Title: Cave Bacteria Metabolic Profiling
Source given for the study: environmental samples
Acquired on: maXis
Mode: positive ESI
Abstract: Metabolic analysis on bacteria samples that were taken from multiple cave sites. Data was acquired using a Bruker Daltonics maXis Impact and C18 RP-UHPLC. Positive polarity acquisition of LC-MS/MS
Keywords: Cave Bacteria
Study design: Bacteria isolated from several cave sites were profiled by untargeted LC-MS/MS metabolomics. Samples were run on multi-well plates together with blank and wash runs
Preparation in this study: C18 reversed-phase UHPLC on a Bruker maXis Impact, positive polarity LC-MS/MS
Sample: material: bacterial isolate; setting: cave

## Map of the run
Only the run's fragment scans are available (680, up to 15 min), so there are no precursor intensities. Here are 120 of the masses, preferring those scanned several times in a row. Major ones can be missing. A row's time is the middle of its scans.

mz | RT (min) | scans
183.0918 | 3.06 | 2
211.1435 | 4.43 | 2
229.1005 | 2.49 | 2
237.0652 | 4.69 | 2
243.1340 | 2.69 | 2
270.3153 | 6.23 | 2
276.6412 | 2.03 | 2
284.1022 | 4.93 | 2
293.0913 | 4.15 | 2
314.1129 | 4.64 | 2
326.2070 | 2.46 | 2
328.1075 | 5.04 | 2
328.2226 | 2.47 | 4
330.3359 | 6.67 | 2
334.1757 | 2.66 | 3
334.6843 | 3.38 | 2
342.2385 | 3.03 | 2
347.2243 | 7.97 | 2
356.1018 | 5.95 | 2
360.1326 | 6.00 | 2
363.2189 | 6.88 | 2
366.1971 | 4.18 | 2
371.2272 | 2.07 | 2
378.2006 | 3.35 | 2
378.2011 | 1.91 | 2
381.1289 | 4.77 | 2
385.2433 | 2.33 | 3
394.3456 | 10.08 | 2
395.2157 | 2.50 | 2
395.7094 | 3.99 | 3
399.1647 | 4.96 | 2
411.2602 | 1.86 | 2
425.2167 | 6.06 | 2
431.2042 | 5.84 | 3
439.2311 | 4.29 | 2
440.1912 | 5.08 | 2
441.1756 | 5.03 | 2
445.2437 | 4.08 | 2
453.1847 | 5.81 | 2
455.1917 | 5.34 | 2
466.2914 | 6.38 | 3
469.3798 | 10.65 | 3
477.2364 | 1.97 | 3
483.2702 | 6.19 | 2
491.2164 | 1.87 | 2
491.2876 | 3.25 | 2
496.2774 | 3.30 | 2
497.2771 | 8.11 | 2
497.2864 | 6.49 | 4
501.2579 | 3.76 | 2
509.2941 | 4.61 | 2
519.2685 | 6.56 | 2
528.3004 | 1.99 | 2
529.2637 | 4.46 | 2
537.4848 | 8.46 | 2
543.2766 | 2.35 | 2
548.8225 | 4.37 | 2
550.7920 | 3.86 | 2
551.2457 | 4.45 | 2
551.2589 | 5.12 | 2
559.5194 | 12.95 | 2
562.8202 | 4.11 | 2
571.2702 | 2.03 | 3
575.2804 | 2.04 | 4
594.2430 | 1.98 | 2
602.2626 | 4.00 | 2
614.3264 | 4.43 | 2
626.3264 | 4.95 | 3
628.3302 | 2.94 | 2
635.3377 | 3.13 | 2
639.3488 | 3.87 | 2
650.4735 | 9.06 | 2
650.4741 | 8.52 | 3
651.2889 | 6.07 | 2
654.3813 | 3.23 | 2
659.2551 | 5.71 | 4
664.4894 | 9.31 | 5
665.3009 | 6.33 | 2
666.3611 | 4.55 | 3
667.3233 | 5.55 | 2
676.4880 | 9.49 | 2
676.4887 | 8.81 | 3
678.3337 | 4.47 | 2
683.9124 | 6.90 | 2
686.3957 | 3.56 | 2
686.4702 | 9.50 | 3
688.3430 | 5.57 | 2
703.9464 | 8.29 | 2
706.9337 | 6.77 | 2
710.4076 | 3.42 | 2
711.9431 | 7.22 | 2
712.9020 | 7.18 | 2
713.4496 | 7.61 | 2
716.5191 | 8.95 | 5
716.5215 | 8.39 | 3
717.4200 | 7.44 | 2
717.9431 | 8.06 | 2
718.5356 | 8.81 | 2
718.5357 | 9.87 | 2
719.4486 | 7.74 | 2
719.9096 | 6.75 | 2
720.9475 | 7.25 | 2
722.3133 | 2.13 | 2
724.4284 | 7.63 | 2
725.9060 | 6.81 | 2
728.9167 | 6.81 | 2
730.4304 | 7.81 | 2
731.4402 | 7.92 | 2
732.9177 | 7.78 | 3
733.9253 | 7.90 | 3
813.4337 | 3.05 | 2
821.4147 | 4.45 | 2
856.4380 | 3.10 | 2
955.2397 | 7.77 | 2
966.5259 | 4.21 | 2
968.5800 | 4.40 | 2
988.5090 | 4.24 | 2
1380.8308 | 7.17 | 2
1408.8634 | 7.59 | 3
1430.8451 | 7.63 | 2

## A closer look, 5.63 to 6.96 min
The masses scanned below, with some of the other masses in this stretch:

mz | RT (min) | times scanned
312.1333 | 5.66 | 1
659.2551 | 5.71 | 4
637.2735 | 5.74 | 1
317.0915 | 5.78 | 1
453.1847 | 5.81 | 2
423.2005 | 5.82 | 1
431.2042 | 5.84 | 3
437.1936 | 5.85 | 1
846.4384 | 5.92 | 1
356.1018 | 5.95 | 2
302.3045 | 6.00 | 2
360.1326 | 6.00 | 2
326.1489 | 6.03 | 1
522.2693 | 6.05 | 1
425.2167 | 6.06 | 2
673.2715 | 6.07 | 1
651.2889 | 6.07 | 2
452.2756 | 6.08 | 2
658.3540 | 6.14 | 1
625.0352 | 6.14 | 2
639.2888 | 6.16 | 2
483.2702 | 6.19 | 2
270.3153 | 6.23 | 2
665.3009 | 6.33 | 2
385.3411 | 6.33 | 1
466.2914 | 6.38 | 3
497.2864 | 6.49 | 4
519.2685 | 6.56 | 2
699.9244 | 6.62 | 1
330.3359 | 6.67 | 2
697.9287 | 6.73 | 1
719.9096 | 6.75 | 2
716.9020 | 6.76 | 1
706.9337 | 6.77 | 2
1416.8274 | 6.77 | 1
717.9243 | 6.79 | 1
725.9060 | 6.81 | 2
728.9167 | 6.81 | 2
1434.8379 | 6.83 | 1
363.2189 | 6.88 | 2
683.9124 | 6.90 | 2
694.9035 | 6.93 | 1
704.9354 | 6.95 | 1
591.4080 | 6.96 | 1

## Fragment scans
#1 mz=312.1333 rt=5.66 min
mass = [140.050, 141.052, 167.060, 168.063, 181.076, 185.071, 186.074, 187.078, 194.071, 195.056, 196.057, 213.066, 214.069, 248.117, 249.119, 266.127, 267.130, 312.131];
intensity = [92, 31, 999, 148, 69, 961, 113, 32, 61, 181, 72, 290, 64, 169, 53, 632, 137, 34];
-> Tentatively CC(C)C(NC(=O)c1cc2c(cn1)[nH]c1ccccc12)C(=O)O (C17H17N3O3, [M+H]+).
Peak assignments:
  140.050 C10H6N+ loss of C7H12N2O3
  167.060 C11H7N2+ loss of C6H11NO3
  181.076 C12H9N2+ loss of C5H9NO3
  185.071 C11H9N2O+ loss of C6H9NO2
  194.071 C12H8N3+ loss of C5H10O3
  195.056 C12H7N2O+ loss of C5H11NO2
  213.066 C12H9N2O2+ loss of C5H9NO
  248.117 C16H14N3+ loss of CH2O2 + H2O
  266.127 C16H16N3O+ loss of CH2O2
  312.131 C17H18N3O3+ (precursor)
Ranked candidates for C17H17N3O3 [M+H]+:
  CC(C)C(NC(=O)c1cc2c(cn1)[nH]c1ccccc12)C(=O)O 58%
  CC(C)C(NC(=O)c1nccc2c1[nH]c1ccccc12)C(=O)O (in silico) 5%
  none of these 37%

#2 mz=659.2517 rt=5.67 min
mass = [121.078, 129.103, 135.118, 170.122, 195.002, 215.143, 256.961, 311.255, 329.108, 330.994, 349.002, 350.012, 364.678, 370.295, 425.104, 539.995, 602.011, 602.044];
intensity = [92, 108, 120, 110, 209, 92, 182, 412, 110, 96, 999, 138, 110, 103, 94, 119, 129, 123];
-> Fragments with one fitting formula: 135.118 C10H15+.

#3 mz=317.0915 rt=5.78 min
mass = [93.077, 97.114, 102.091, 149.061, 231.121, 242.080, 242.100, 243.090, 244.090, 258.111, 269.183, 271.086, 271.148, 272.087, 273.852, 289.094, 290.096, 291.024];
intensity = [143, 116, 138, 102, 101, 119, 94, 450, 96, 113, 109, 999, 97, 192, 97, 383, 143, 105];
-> Likely formula C19H12N2O3 ([M+H]+, ion C19H13N2O3+). This scan alone may not settle the call.
Peak assignments:
  243.090 C17H11N2+ loss of C2H2O3
  271.086 C18H11N2O+ loss of CH2O2
  289.094 C18H13N2O2+ loss of CO
Ranked candidates for C19H12N2O3 [M+H]+:
  1-benzoyl-9H-pyrido[3,4-b]indole-3-carboxylic acid, O=C(O)c1cc2c([nH]c3ccccc32)c(C(=O)c2ccccc2)n1 15%
  none of these 85%

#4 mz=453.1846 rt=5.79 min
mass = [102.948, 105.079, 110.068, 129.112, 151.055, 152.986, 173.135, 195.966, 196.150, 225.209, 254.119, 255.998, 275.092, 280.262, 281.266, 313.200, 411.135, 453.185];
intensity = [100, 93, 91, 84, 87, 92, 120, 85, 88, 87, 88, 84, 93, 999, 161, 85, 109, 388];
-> Tentative composition C24H30NaO7+. This ion alone may not settle the call. Some main peaks are unassigned, so the spectrum may be mixed.

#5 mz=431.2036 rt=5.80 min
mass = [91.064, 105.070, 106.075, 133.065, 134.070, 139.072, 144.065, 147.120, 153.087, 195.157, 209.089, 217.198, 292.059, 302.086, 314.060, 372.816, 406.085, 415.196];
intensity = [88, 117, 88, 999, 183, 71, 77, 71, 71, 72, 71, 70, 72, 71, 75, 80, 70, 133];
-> Tentative composition C24H31O7+. This scan alone may not settle the call.
Peak assignments:
  105.070 C8H9+
  133.065 C9H9O+

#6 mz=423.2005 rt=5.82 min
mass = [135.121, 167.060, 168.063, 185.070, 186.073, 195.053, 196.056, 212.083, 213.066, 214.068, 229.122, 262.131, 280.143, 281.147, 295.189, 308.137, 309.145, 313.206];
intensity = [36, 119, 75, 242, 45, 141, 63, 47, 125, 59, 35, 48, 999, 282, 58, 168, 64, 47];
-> [M+H]+ of C23H26N4O4; a weak lead is CC(C)CC(NC(=O)c1cc2c(cn1)[nH]c1ccccc12)C(=O)N1CCCC1C(=O)O or something close to it. Likely class: Carboxylic acids and derivatives.
Peak assignments:
  167.060 C11H7N2+
  185.070 C11H9N2O+
  213.066 C12H9N2O2+
  280.143 C17H18N3O+ loss of C6H9NO3
  308.137 C18H18N3O2+ loss of C5H9NO2
  309.145 C20H21O3+ loss of C3H6N4O

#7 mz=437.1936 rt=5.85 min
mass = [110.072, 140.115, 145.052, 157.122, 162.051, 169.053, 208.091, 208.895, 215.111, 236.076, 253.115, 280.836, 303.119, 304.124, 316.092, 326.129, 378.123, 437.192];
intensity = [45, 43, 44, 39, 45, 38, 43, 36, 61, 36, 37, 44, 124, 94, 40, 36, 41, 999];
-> Mass differences fit C3H9N to 378.123.

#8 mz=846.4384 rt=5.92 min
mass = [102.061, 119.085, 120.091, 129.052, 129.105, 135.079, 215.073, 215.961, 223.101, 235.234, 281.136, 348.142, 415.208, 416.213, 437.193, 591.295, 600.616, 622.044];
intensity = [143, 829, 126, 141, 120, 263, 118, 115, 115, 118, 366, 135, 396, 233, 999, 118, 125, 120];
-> Tentative composition C48H64NO12+. This ion alone may not settle the call.
Peak assignments:
  119.085 C9H11+
  281.136 C15H21O5+
  416.213 C16H34NO11+
  591.295 C35H43O8+

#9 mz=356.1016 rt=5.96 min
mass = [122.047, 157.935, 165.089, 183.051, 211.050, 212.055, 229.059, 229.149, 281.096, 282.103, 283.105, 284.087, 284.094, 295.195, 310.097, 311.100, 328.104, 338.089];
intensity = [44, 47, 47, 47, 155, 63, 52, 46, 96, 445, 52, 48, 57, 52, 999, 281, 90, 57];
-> [M+H]+ of C21H13N3O3; a weak lead is Pityriacitrin B, O=C(O)c1cc2c([nH]c3ccccc32)c(C(=O)c2c[nH]c3ccccc23)n1 or something close to it.
Peak assignments:
  211.050 C12H7N2O2+ loss of C9H7NO
  229.059 C12H9N2O3+ loss of C9H5N
  282.103 C19H12N3+ loss of C2H2O3
  310.097 C20H12N3O+ loss of CH2O2
Ranked candidates for C21H13N3O3 [M+H]+:
  Pityriacitrin B, O=C(O)c1cc2c([nH]c3ccccc32)c(C(=O)c2c[nH]c3ccccc23)n1 43%
  O=C(O)c1cc2c([nH]c3ccccc32)c(=O)c(-c2c[nH]c3ccccc23)n1 10%
  none of these 47%

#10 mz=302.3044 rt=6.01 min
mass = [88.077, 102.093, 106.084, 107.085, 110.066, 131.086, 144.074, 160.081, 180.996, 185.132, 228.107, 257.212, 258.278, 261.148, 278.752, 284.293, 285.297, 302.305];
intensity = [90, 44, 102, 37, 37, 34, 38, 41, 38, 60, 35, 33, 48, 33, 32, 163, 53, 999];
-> Tentative composition C18H40NO2+.

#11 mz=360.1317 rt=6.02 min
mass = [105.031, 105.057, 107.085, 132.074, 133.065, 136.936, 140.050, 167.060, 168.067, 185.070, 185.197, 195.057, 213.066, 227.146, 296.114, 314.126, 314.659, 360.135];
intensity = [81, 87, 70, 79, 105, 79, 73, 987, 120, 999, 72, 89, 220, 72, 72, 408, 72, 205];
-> Tentatively O=C(NC(Cc1ccccc1)C(=O)O)c1nccc2c1[nH]c1ccccc12 (C21H17N3O3, [M+H]+). Likely class: Carboxylic acids and derivatives.
Peak assignments:
  105.031 C2H5N2O3+
  107.085 C8H11+
  133.065 C9H9O+
  140.050 C10H6N+
  167.060 C11H7N2+ loss of C10H11NO3
  185.070 C11H9N2O+ loss of C10H9NO2
  195.057 C12H7N2O+ loss of C9H11NO2
  213.066 C12H9N2O2+ loss of C9H9NO
  314.126 C20H16N3O+ loss of CH2O2
  360.135 C21H18N3O3+ (precursor)
Ranked candidates for C21H17N3O3 [M+H]+:
  O=C(NC(Cc1ccccc1)C(=O)O)c1nccc2c1[nH]c1ccccc12 69%
  O=C(NC(Cc1ccccc1)C(=O)O)c1cc2c(cn1)[nH]c1ccccc12 6%
  none of these 25%

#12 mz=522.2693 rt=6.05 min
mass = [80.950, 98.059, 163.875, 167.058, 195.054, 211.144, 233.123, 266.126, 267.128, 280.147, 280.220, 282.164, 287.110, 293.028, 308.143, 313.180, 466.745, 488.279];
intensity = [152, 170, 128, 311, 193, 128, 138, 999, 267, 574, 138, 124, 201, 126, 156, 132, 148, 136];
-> Tentative composition C28H36N5O5+. This scan alone may not settle the call.
Peak assignments:
  211.144 C11H19N2O2+
  233.123 C8H17N4O4+
  280.147 C17H18N3O+
  282.164 C17H20N3O+
  287.110 C20H15O2+
  308.143 C18H18N3O2+

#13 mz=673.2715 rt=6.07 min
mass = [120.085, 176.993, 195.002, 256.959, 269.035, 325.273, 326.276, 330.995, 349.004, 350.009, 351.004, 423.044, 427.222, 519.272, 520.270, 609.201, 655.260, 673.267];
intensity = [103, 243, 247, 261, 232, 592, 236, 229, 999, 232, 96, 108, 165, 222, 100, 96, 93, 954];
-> Tentative composition C26H52NaO14P2+.
Peak assignments:
  195.002 C3H9NaO6P+
  655.260 C26H50NaO13P2+ loss of H2O
  673.267 C26H52NaO14P2+ (precursor)

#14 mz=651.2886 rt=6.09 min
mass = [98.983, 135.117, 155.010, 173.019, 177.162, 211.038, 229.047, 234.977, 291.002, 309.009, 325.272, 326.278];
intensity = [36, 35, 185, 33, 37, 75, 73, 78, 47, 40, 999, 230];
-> Tentative composition C26H53O14P2+.
Peak assignments:
  155.010 C3H8O5P+
  229.047 C6H14O7P+
  325.272 C20H37O3+
Ranked candidates for C26H52O14P2 [M+H]+:
  CCCCCCCC=CCCCCCCCC(=O)OCC(O)COP(=O)(O)OCC(O)COP(=O)(O)OCC(O)CO (in silico) 15%
  none of these 85%

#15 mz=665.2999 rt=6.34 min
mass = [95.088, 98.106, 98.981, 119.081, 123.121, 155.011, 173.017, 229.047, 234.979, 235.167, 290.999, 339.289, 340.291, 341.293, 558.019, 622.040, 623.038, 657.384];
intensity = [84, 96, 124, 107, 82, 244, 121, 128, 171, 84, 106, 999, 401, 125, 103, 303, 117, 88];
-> Not annotated.

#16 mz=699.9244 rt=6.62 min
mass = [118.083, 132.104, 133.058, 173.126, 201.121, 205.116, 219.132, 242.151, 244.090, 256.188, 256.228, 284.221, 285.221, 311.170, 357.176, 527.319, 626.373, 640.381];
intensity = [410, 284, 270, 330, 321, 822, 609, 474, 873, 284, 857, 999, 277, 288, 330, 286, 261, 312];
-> Fragments with one fitting formula: 132.104 C6H14NO2+.

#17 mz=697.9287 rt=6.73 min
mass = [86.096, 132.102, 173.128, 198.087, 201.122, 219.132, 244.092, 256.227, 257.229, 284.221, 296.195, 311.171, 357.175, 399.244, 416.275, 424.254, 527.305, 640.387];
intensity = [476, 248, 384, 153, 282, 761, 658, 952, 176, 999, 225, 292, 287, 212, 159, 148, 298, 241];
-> Fragments with one fitting formula: 86.096 C5H12N+.

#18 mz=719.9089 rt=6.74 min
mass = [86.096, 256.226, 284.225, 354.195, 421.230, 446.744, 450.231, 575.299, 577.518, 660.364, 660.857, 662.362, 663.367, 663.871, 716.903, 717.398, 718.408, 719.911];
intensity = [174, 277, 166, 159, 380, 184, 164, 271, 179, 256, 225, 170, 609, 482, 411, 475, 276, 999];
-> Fragments with one fitting formula: 86.096 C5H12N+.

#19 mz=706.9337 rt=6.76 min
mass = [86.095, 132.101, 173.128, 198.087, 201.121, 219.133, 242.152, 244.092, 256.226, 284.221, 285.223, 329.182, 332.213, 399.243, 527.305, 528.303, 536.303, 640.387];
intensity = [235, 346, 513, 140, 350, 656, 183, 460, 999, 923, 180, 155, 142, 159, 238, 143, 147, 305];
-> Fragments with one fitting formula: 86.095 C5H12N+.

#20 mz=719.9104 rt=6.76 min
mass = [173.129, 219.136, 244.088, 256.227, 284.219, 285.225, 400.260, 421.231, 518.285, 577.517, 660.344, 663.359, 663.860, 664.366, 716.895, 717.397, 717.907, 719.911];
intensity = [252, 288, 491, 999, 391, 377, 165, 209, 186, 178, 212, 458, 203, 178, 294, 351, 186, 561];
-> Not annotated.

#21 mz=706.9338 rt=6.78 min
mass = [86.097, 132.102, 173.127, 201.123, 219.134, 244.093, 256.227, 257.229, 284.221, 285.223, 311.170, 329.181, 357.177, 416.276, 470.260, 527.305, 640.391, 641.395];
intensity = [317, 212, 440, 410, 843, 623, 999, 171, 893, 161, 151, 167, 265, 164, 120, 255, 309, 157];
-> Fragments with one fitting formula: 86.097 C5H12N+.

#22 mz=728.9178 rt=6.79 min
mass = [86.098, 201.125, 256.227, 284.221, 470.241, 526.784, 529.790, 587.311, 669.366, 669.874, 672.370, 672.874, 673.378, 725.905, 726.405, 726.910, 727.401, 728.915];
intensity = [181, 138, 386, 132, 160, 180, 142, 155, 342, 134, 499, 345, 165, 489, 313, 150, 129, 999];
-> Fragments with one fitting formula: 86.098 C5H12N+.

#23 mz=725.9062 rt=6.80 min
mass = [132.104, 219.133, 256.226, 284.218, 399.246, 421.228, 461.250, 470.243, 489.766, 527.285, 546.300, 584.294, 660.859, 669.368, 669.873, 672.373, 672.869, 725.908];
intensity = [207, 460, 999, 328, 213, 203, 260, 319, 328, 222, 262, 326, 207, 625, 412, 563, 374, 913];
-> No confident match or formula.

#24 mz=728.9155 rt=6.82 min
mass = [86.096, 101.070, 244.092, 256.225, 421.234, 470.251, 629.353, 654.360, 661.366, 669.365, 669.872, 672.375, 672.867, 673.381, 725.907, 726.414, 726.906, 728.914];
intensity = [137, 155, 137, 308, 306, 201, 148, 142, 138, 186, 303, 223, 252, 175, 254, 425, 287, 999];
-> Fragments with one fitting formula: 101.070 C4H9N2O+, 86.096 C5H12N+.

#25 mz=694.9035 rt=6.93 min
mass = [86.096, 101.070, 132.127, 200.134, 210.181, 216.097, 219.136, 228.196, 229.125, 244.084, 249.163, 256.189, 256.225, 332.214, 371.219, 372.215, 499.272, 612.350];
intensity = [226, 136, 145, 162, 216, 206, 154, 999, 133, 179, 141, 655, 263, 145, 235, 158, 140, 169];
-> Fragments with one fitting formula: 101.070 C4H9N2O+, 86.096 C5H12N+.

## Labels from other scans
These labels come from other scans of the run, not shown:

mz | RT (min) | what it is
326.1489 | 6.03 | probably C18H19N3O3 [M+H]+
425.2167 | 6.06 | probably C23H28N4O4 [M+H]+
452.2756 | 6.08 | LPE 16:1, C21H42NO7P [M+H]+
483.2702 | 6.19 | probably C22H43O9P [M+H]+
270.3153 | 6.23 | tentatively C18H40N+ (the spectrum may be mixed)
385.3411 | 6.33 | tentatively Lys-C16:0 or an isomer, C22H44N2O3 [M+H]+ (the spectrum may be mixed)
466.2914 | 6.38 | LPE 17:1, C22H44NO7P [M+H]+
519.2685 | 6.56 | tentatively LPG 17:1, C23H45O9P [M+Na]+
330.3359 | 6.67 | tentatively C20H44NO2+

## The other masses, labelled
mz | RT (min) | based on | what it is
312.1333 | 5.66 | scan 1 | tentatively CC(C)C(NC(=O)c1cc2c(cn1)[nH]c1ccccc12)C(=O)O, C17H17N3O3 [M+H]+
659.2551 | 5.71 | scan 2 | unknown
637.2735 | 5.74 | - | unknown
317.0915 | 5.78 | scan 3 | probably C19H12N2O3 [M+H]+
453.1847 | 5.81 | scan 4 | tentatively C24H30NaO7+ (the spectrum may be mixed)
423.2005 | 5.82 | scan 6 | tentatively CC(C)CC(NC(=O)c1cc2c(cn1)[nH]c1ccccc12)C(=O)N1CCCC1C(=O)O or an isomer, C23H26N4O4 [M+H]+
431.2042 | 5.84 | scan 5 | tentatively C24H31O7+
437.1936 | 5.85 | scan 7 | unknown
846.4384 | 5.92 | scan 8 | tentatively C48H64NO12+
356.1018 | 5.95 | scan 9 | tentatively Pityriacitrin B or an isomer, C21H13N3O3 [M+H]+
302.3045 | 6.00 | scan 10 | tentatively C18H40NO2+
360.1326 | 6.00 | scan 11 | tentatively O=C(NC(Cc1ccccc1)C(=O)O)c1nccc2c1[nH]c1ccccc12, C21H17N3O3 [M+H]+
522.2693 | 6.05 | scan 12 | tentatively C28H36N5O5+
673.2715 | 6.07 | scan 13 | tentatively C26H52NaO14P2+
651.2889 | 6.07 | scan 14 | tentatively C26H53O14P2+
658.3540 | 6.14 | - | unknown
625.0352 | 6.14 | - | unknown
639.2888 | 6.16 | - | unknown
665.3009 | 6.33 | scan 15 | unknown
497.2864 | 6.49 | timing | probably [M+H]+ of the molecule that gives 519.2685 (tentatively LPG 17:1)
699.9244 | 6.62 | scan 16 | unknown
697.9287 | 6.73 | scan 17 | unknown
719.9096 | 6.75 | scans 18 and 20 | unknown
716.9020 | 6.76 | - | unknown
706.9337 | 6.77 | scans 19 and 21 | unknown
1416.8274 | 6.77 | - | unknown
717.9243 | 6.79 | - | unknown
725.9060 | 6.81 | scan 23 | unknown
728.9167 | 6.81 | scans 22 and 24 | unknown
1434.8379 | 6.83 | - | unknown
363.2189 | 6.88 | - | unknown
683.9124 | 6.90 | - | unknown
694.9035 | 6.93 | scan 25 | unknown
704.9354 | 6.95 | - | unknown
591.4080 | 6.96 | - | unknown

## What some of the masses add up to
- At 6.56 min, 2 masses probably come from one molecule, tentatively LPG 17:1 (C23H45O9P): 519.2685 [M+Na]+ and 497.2864 [M+H]+.